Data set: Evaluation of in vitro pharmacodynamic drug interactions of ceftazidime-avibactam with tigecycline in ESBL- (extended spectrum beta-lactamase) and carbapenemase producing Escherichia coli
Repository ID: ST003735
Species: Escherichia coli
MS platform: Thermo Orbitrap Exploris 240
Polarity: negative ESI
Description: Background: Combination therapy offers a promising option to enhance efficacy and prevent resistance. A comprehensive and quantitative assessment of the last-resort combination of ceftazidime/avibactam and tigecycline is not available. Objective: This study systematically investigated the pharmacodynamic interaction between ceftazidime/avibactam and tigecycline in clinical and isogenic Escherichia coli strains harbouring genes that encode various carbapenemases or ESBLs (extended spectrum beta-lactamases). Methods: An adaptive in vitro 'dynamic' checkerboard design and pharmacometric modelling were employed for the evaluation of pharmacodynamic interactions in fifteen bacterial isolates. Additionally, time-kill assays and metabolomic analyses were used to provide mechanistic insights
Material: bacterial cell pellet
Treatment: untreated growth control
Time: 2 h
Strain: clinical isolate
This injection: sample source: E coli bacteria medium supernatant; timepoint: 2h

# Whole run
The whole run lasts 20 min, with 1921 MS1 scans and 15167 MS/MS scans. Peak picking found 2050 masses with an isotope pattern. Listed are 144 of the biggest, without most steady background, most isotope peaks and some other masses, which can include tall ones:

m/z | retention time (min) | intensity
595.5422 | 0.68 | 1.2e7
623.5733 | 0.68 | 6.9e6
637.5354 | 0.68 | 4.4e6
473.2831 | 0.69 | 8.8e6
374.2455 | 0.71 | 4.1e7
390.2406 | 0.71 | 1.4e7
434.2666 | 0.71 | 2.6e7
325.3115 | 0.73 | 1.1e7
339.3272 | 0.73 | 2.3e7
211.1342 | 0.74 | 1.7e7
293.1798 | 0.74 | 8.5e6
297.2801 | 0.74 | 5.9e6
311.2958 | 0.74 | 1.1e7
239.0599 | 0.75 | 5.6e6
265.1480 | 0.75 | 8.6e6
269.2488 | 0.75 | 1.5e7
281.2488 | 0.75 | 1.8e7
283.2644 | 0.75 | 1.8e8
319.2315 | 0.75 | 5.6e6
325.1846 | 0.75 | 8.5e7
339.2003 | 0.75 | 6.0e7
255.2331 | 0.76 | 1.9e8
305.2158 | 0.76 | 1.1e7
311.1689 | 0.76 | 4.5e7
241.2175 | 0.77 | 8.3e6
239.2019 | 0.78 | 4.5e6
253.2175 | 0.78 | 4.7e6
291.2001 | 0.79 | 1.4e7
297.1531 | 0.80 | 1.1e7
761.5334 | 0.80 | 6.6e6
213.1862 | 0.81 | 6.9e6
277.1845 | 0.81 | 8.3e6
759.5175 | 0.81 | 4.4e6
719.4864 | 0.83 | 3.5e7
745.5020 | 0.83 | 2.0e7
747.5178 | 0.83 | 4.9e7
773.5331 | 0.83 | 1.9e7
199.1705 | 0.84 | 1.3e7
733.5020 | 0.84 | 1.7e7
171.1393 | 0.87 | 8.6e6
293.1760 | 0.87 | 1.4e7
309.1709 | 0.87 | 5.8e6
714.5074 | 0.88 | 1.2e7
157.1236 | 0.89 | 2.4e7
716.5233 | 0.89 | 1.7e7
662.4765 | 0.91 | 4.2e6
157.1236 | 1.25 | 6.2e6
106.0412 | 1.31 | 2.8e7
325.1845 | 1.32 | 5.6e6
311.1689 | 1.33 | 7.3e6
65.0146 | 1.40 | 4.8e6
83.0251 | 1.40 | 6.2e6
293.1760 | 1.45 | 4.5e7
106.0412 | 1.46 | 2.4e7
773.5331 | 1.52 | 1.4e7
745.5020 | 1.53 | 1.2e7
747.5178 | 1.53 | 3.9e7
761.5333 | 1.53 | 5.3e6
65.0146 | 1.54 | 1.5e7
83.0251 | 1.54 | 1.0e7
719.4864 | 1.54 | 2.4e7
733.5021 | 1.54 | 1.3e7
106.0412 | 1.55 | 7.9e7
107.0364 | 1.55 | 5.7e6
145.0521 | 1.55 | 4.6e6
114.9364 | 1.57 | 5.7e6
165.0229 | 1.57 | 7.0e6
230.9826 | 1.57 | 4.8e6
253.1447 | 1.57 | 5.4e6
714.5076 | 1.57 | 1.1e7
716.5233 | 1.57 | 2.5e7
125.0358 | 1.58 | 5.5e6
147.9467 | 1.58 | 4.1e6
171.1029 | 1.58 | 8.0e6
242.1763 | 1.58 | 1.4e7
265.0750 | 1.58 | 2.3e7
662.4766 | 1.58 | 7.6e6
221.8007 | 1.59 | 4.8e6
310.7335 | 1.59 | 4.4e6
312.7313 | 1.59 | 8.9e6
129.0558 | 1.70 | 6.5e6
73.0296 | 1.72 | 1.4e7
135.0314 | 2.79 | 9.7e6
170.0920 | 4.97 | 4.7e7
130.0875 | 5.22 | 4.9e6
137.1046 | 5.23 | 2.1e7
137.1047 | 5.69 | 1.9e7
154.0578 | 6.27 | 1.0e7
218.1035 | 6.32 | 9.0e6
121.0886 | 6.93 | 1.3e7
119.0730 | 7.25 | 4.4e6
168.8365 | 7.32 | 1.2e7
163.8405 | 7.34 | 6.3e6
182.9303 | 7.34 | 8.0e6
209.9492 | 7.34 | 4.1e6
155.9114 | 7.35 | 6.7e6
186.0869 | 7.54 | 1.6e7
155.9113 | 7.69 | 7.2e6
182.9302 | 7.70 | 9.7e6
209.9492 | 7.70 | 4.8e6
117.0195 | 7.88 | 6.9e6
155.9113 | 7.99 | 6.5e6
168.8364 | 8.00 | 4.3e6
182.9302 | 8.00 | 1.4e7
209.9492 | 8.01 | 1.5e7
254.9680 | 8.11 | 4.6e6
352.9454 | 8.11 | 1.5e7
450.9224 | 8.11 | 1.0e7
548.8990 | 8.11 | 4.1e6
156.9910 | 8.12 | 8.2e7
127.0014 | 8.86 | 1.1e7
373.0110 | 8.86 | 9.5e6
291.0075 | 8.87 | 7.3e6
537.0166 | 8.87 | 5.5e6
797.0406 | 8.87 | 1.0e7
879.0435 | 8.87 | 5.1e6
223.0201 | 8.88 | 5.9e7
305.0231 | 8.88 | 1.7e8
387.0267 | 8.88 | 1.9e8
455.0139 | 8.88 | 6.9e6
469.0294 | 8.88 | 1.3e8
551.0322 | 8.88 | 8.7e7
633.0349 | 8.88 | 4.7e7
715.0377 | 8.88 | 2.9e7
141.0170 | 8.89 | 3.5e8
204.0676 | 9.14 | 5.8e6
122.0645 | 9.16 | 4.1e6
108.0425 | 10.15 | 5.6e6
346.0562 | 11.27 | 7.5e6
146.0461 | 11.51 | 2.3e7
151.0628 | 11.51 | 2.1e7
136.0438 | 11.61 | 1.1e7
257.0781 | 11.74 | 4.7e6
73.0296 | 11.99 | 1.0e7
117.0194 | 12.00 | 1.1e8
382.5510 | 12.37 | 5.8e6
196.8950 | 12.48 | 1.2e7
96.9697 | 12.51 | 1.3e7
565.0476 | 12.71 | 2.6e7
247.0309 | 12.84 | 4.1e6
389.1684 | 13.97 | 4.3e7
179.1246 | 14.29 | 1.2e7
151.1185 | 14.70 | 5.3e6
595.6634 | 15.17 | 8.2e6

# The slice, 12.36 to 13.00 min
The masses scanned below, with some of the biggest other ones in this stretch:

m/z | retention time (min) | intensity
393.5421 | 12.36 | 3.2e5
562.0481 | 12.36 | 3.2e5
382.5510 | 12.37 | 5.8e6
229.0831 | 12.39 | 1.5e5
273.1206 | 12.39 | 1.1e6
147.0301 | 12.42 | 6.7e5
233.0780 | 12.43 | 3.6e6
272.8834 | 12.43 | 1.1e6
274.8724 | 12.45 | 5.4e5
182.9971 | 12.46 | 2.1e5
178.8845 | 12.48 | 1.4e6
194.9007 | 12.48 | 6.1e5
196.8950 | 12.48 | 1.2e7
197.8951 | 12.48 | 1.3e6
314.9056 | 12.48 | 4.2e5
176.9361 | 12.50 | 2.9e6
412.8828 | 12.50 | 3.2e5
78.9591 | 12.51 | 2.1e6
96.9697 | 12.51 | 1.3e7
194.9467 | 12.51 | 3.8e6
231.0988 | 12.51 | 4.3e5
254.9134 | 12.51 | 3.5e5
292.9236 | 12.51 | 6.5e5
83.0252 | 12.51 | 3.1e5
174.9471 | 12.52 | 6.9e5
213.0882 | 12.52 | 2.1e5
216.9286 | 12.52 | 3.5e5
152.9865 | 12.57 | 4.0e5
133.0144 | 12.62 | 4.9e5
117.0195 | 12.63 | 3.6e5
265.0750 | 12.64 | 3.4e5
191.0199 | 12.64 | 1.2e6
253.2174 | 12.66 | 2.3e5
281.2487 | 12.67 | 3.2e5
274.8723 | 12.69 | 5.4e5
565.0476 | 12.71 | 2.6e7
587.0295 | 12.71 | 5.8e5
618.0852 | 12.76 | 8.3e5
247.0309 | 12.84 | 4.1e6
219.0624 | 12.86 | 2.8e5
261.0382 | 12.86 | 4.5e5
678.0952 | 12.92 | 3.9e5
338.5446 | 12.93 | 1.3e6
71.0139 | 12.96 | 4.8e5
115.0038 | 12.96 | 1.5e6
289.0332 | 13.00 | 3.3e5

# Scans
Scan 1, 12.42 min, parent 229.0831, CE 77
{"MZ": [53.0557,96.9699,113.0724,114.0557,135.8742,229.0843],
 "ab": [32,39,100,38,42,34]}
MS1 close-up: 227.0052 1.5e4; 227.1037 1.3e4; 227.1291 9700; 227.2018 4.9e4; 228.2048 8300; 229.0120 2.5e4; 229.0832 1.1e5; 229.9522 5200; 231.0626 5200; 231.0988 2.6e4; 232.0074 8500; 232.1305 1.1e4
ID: Ion formula probably C9H13N2O5-. Likely class: Carboxylic acids and derivatives.
Peaks:
113.0724 C5H9N2O-
114.0557 C5H8NO2-
229.0843 C9H13N2O5- precursor

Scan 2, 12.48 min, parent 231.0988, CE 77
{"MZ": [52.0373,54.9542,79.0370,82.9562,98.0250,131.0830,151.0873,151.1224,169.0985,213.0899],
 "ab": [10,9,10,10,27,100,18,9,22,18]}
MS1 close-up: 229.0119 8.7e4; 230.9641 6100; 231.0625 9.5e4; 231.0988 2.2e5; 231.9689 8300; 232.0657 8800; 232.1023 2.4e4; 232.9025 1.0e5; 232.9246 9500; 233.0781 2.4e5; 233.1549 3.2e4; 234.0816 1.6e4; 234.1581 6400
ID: [M-H]- of C9H16N2O5; best candidate, uncertain: N2-Succinyl-ornithine, NCCCC(NC(=O)CCC(=O)O)C(=O)O. Likely class: Carboxylic acids and derivatives.
Peaks:
98.0250 C4H4NO2-
131.0830 C5H11N2O2-
151.0873 C8H11N2O- loss of CH4O4
169.0985 C8H13N2O2- loss of CH2O3
Possible structures for C9H16N2O5 [M-H]- (probability):
N2-Succinyl-ornithine, NCCCC(NC(=O)CCC(=O)O)C(=O)O 58%
something else 42%

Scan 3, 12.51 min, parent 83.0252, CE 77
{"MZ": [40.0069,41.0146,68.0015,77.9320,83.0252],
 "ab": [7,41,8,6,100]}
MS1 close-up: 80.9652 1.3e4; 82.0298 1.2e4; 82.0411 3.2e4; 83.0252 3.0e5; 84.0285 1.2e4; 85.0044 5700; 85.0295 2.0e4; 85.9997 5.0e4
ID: Ion C3H3N2O-, likely [M-H]- of C3H4N2O; structure open.
Peaks:
68.0015 C2N2O-•
83.0252 C3H3N2O- precursor
Possible structures for C3H4N2O [M-H]- (probability):
N-cyanoacetamide, CC(=O)NC#N 43%
something else 57%

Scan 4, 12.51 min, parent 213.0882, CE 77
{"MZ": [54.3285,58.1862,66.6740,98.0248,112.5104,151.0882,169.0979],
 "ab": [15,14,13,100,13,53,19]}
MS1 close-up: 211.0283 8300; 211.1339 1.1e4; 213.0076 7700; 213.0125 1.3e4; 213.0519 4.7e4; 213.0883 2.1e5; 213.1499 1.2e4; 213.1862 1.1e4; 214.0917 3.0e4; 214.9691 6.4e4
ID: Comes out with scan 2, and the two masses fit one molecule, C9H16N2O5, as [M-H]- there and [M-H-H2O]- here. The ion is then C9H13N2O4-.
Peaks:
98.0248 C4H4NO2-
151.0882 C8H11N2O- loss of CH2O3
169.0979 C8H13N2O2- loss of CO2
Possible structures for C9H14N2O4 [M-H]- (probability):
5-amino-2-(2,5-dioxopyrrolidin-1-yl)pentanoic acid, NCCCC(C(=O)O)N1C(=O)CCC1=O 29%
4-oxo-4-[(2-oxopiperidin-3-yl)amino]butanoic acid, O=C(O)CCC(=O)NC1CCCNC1=O 16%
5-amino-2-[[(E)-4-oxobut-2-enoyl]amino]pentanoic acid, NCCCC(NC(=O)C=CC=O)C(=O)O 5%
something else 50%

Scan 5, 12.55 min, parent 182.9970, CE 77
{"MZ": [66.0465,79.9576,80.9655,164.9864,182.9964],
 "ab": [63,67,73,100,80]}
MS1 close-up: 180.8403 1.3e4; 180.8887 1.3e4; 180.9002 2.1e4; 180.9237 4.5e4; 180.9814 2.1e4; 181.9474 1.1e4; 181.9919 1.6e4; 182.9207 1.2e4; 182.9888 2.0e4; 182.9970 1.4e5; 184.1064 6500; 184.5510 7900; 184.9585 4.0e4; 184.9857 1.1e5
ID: Ion formula C4H7O6S-; adduct and structure open.
Peaks:
80.9655 HO3S-
164.9864 C4H5O5S- loss of H2O
182.9964 C4H7O6S- precursor

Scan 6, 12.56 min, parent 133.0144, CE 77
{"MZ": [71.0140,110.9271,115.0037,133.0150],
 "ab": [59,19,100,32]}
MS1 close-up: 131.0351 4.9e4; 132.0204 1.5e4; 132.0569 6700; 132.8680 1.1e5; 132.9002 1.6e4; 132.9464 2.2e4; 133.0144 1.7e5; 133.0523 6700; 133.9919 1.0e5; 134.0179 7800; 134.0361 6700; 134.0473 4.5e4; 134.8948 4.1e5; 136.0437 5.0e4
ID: Ion formula C4H5O5-; adduct and structure open.
Peaks:
71.0140 C3H3O2- loss of CH2O3
115.0037 C4H3O4- loss of H2O
133.0150 C4H5O5- precursor

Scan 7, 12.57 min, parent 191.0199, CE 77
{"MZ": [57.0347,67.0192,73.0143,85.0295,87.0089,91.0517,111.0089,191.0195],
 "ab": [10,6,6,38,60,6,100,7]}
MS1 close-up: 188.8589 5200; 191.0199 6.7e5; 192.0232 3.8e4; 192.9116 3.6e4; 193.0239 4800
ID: Level 2: Citric acid | C6H8O7 | [M-H]- | O=C(O)CC(O)(CC(=O)O)C(=O)O. Belongs to Organic acids and derivatives > Carboxylic acids and derivatives.
Peaks:
57.0347 C3H5O-
67.0192 C4H3O-
85.0295 C4H5O2-
87.0089 C3H3O3-
111.0089 C5H3O3- loss of CH4O4
191.0195 C6H7O7- precursor

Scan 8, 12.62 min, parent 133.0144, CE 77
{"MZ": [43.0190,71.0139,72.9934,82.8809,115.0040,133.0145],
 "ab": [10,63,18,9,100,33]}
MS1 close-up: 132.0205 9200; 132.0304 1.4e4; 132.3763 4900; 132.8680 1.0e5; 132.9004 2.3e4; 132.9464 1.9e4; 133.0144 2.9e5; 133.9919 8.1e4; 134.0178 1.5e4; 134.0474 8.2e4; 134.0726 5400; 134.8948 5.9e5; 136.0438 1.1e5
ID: Ion formula C4H5O5-; adduct and structure open.
Peaks:
43.0190 C2H3O- loss of C2H2O4
71.0139 C3H3O2- loss of CH2O3
72.9934 C2HO3- loss of C2H4O2
115.0040 C4H3O4- loss of H2O
133.0145 C4H5O5- precursor

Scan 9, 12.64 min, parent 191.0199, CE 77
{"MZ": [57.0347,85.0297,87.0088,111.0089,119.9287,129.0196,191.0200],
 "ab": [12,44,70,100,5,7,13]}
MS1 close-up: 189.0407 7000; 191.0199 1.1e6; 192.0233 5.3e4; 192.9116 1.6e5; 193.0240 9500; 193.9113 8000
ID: Level 2: Citric acid | C6H8O7 | [M-H]- | O=C(O)CC(O)(CC(=O)O)C(=O)O Isomers are not excluded.
Peaks:
57.0347 C3H5O-
85.0297 C4H5O2-
87.0088 C3H3O3-
111.0089 C5H3O3- loss of CH4O4
129.0196 C5H5O4- loss of CH2O3
191.0200 C6H7O7- precursor

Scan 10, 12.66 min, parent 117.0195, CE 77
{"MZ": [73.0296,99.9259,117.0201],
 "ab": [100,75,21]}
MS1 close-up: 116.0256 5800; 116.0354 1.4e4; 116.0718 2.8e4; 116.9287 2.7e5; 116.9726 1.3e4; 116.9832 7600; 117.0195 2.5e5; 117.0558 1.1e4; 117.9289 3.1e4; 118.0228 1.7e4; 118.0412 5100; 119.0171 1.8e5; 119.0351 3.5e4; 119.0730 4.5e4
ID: Ion formula C4H5O4-; adduct and structure open.
Peaks:
73.0296 C3H5O2- loss of CO2
117.0201 C4H5O4- precursor

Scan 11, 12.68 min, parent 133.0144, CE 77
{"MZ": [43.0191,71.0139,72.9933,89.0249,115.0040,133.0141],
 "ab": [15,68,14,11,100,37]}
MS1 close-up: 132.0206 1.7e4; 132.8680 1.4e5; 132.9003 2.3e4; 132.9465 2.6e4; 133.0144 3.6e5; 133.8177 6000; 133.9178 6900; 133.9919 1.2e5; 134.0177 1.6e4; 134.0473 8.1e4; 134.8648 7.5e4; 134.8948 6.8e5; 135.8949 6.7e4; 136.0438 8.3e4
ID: [M-H]- of Malic acid (C4H6O5); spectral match. O=C(O)CC(O)C(=O)O.
Peaks:
43.0191 C2H3O- loss of C2H2O4
71.0139 C3H3O2- loss of CH2O3
72.9933 C2HO3- loss of C2H4O2
89.0249 C3H5O3- loss of CO2
115.0040 C4H3O4- loss of H2O
133.0141 C4H5O5- precursor

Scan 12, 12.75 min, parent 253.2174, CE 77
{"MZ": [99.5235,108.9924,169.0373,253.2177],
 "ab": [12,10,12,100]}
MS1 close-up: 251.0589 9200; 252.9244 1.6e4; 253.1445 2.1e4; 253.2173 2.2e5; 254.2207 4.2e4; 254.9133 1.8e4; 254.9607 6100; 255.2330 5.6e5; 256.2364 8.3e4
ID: Ion formula probably C16H29O2-. This scan alone may not settle the call.

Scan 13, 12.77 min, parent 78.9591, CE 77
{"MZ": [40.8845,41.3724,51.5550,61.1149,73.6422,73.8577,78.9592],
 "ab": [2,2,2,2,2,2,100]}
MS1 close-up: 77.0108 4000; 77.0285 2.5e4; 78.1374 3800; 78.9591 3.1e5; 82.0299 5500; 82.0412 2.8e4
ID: Ion formula probably CClO2-. This scan alone may not settle the call.

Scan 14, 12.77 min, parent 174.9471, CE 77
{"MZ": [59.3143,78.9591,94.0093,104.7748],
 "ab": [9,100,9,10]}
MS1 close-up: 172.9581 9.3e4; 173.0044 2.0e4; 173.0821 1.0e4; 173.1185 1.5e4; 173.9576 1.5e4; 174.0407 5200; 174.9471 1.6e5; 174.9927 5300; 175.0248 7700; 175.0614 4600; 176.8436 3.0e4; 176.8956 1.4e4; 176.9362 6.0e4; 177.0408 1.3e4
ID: Ion formula probably CH4O6PS-. This scan alone may not settle the call.
Peaks:
78.9591 O3P- loss of CH4O3S

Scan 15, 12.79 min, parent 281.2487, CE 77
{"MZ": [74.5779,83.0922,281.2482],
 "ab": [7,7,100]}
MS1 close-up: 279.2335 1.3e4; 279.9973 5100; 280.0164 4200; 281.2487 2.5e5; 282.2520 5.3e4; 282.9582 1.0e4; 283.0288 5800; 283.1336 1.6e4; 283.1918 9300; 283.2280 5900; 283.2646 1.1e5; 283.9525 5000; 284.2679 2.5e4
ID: Ion formula C18H33O2-; adduct and structure open. This scan alone may not settle the call.

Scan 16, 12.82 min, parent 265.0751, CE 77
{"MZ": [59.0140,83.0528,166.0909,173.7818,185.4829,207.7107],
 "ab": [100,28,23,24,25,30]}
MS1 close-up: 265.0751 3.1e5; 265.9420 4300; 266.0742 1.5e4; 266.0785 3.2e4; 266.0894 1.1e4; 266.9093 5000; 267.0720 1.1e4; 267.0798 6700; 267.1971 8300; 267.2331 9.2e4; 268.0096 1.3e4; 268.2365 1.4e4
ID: Ion formula probably C10H17O6S-. Much of the strong signal is not assigned to this ion.

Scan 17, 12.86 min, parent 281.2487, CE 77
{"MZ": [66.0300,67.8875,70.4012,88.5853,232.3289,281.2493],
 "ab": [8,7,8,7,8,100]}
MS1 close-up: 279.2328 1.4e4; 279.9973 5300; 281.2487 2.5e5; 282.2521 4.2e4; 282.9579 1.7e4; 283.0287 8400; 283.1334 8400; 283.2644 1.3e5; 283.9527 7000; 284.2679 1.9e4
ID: Ion formula C18H33O2-; adduct and structure open. This scan alone may not settle the call.

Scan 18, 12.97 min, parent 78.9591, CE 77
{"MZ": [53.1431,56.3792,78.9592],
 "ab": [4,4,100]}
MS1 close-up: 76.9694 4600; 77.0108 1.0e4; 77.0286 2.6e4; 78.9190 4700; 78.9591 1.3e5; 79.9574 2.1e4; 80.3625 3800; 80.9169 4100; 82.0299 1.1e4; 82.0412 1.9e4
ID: Ion formula probably CClO2-. This scan alone may not settle the call.

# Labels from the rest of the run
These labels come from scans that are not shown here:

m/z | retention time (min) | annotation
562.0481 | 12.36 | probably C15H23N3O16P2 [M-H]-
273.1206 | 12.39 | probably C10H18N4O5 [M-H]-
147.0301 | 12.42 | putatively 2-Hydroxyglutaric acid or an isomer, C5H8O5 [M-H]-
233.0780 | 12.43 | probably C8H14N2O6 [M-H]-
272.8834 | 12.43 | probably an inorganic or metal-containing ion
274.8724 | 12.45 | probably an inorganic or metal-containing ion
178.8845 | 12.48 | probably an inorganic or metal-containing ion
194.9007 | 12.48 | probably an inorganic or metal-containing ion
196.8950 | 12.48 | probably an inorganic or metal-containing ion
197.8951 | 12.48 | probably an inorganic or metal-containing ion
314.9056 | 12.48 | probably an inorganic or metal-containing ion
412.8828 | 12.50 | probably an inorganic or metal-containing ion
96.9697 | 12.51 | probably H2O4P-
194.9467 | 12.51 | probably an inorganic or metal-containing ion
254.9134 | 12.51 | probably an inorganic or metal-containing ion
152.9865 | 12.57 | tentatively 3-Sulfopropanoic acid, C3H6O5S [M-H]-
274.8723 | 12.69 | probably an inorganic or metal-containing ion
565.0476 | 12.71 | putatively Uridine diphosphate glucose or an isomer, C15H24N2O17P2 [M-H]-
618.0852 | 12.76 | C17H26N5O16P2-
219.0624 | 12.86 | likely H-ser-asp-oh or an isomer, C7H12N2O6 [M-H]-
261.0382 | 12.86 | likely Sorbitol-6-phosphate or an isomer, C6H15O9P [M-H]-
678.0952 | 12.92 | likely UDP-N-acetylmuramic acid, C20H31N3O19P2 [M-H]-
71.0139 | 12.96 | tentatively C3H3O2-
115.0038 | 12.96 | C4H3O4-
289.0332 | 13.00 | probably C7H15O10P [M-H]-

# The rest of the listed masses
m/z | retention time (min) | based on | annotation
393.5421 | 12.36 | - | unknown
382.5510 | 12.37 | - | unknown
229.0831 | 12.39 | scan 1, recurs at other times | tentatively C9H13N2O5- (perhaps background, or a peak's tail)
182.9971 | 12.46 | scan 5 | C4H7O6S-
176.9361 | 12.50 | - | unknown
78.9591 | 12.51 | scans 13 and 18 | tentatively CClO2-
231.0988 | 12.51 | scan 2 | tentatively N2-Succinyl-ornithine, C9H16N2O5 [M-H]-
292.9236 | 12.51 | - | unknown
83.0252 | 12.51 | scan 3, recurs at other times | probably C3H4N2O [M-H]- (perhaps background, or a peak's tail)
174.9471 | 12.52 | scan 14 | tentatively CH4O6PS-
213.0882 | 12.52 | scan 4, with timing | probably [M-H-H2O]- of the molecule that gives 231.0988 (tentatively N2-Succinyl-ornithine)
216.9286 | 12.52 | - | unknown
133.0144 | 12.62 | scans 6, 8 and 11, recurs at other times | putatively Malic acid, C4H6O5 [M-H]- (perhaps background, or a peak's tail)
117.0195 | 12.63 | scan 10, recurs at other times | C4H5O4- (perhaps background, or a peak's tail)
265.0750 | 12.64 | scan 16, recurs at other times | tentatively C10H17O6S- (the spectrum may be mixed) (perhaps background, or a peak's tail)
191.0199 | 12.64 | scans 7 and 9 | putatively Citric acid, C6H8O7 [M-H]-
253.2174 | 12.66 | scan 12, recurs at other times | tentatively C16H29O2- (perhaps background, or a peak's tail)
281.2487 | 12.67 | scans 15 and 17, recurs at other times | probably C18H33O2- (perhaps background, or a peak's tail)
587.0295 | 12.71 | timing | probably [M+Na-2H]- of the molecule that gives 565.0476 (putatively Uridine diphosphate glucose or an isomer)
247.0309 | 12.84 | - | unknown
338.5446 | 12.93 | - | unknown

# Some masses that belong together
- At 12.51 min, 2 masses probably come from one molecule, tentatively N2-Succinyl-ornithine (C9H16N2O5): 231.0988 [M-H]- and 213.0882 [M-H-H2O]-.
- At 12.71 min, 2 masses probably come from one molecule, putatively Uridine diphosphate glucose or an isomer (C15H24N2O17P2): 565.0476 [M-H]- and 587.0295 [M+Na-2H]-.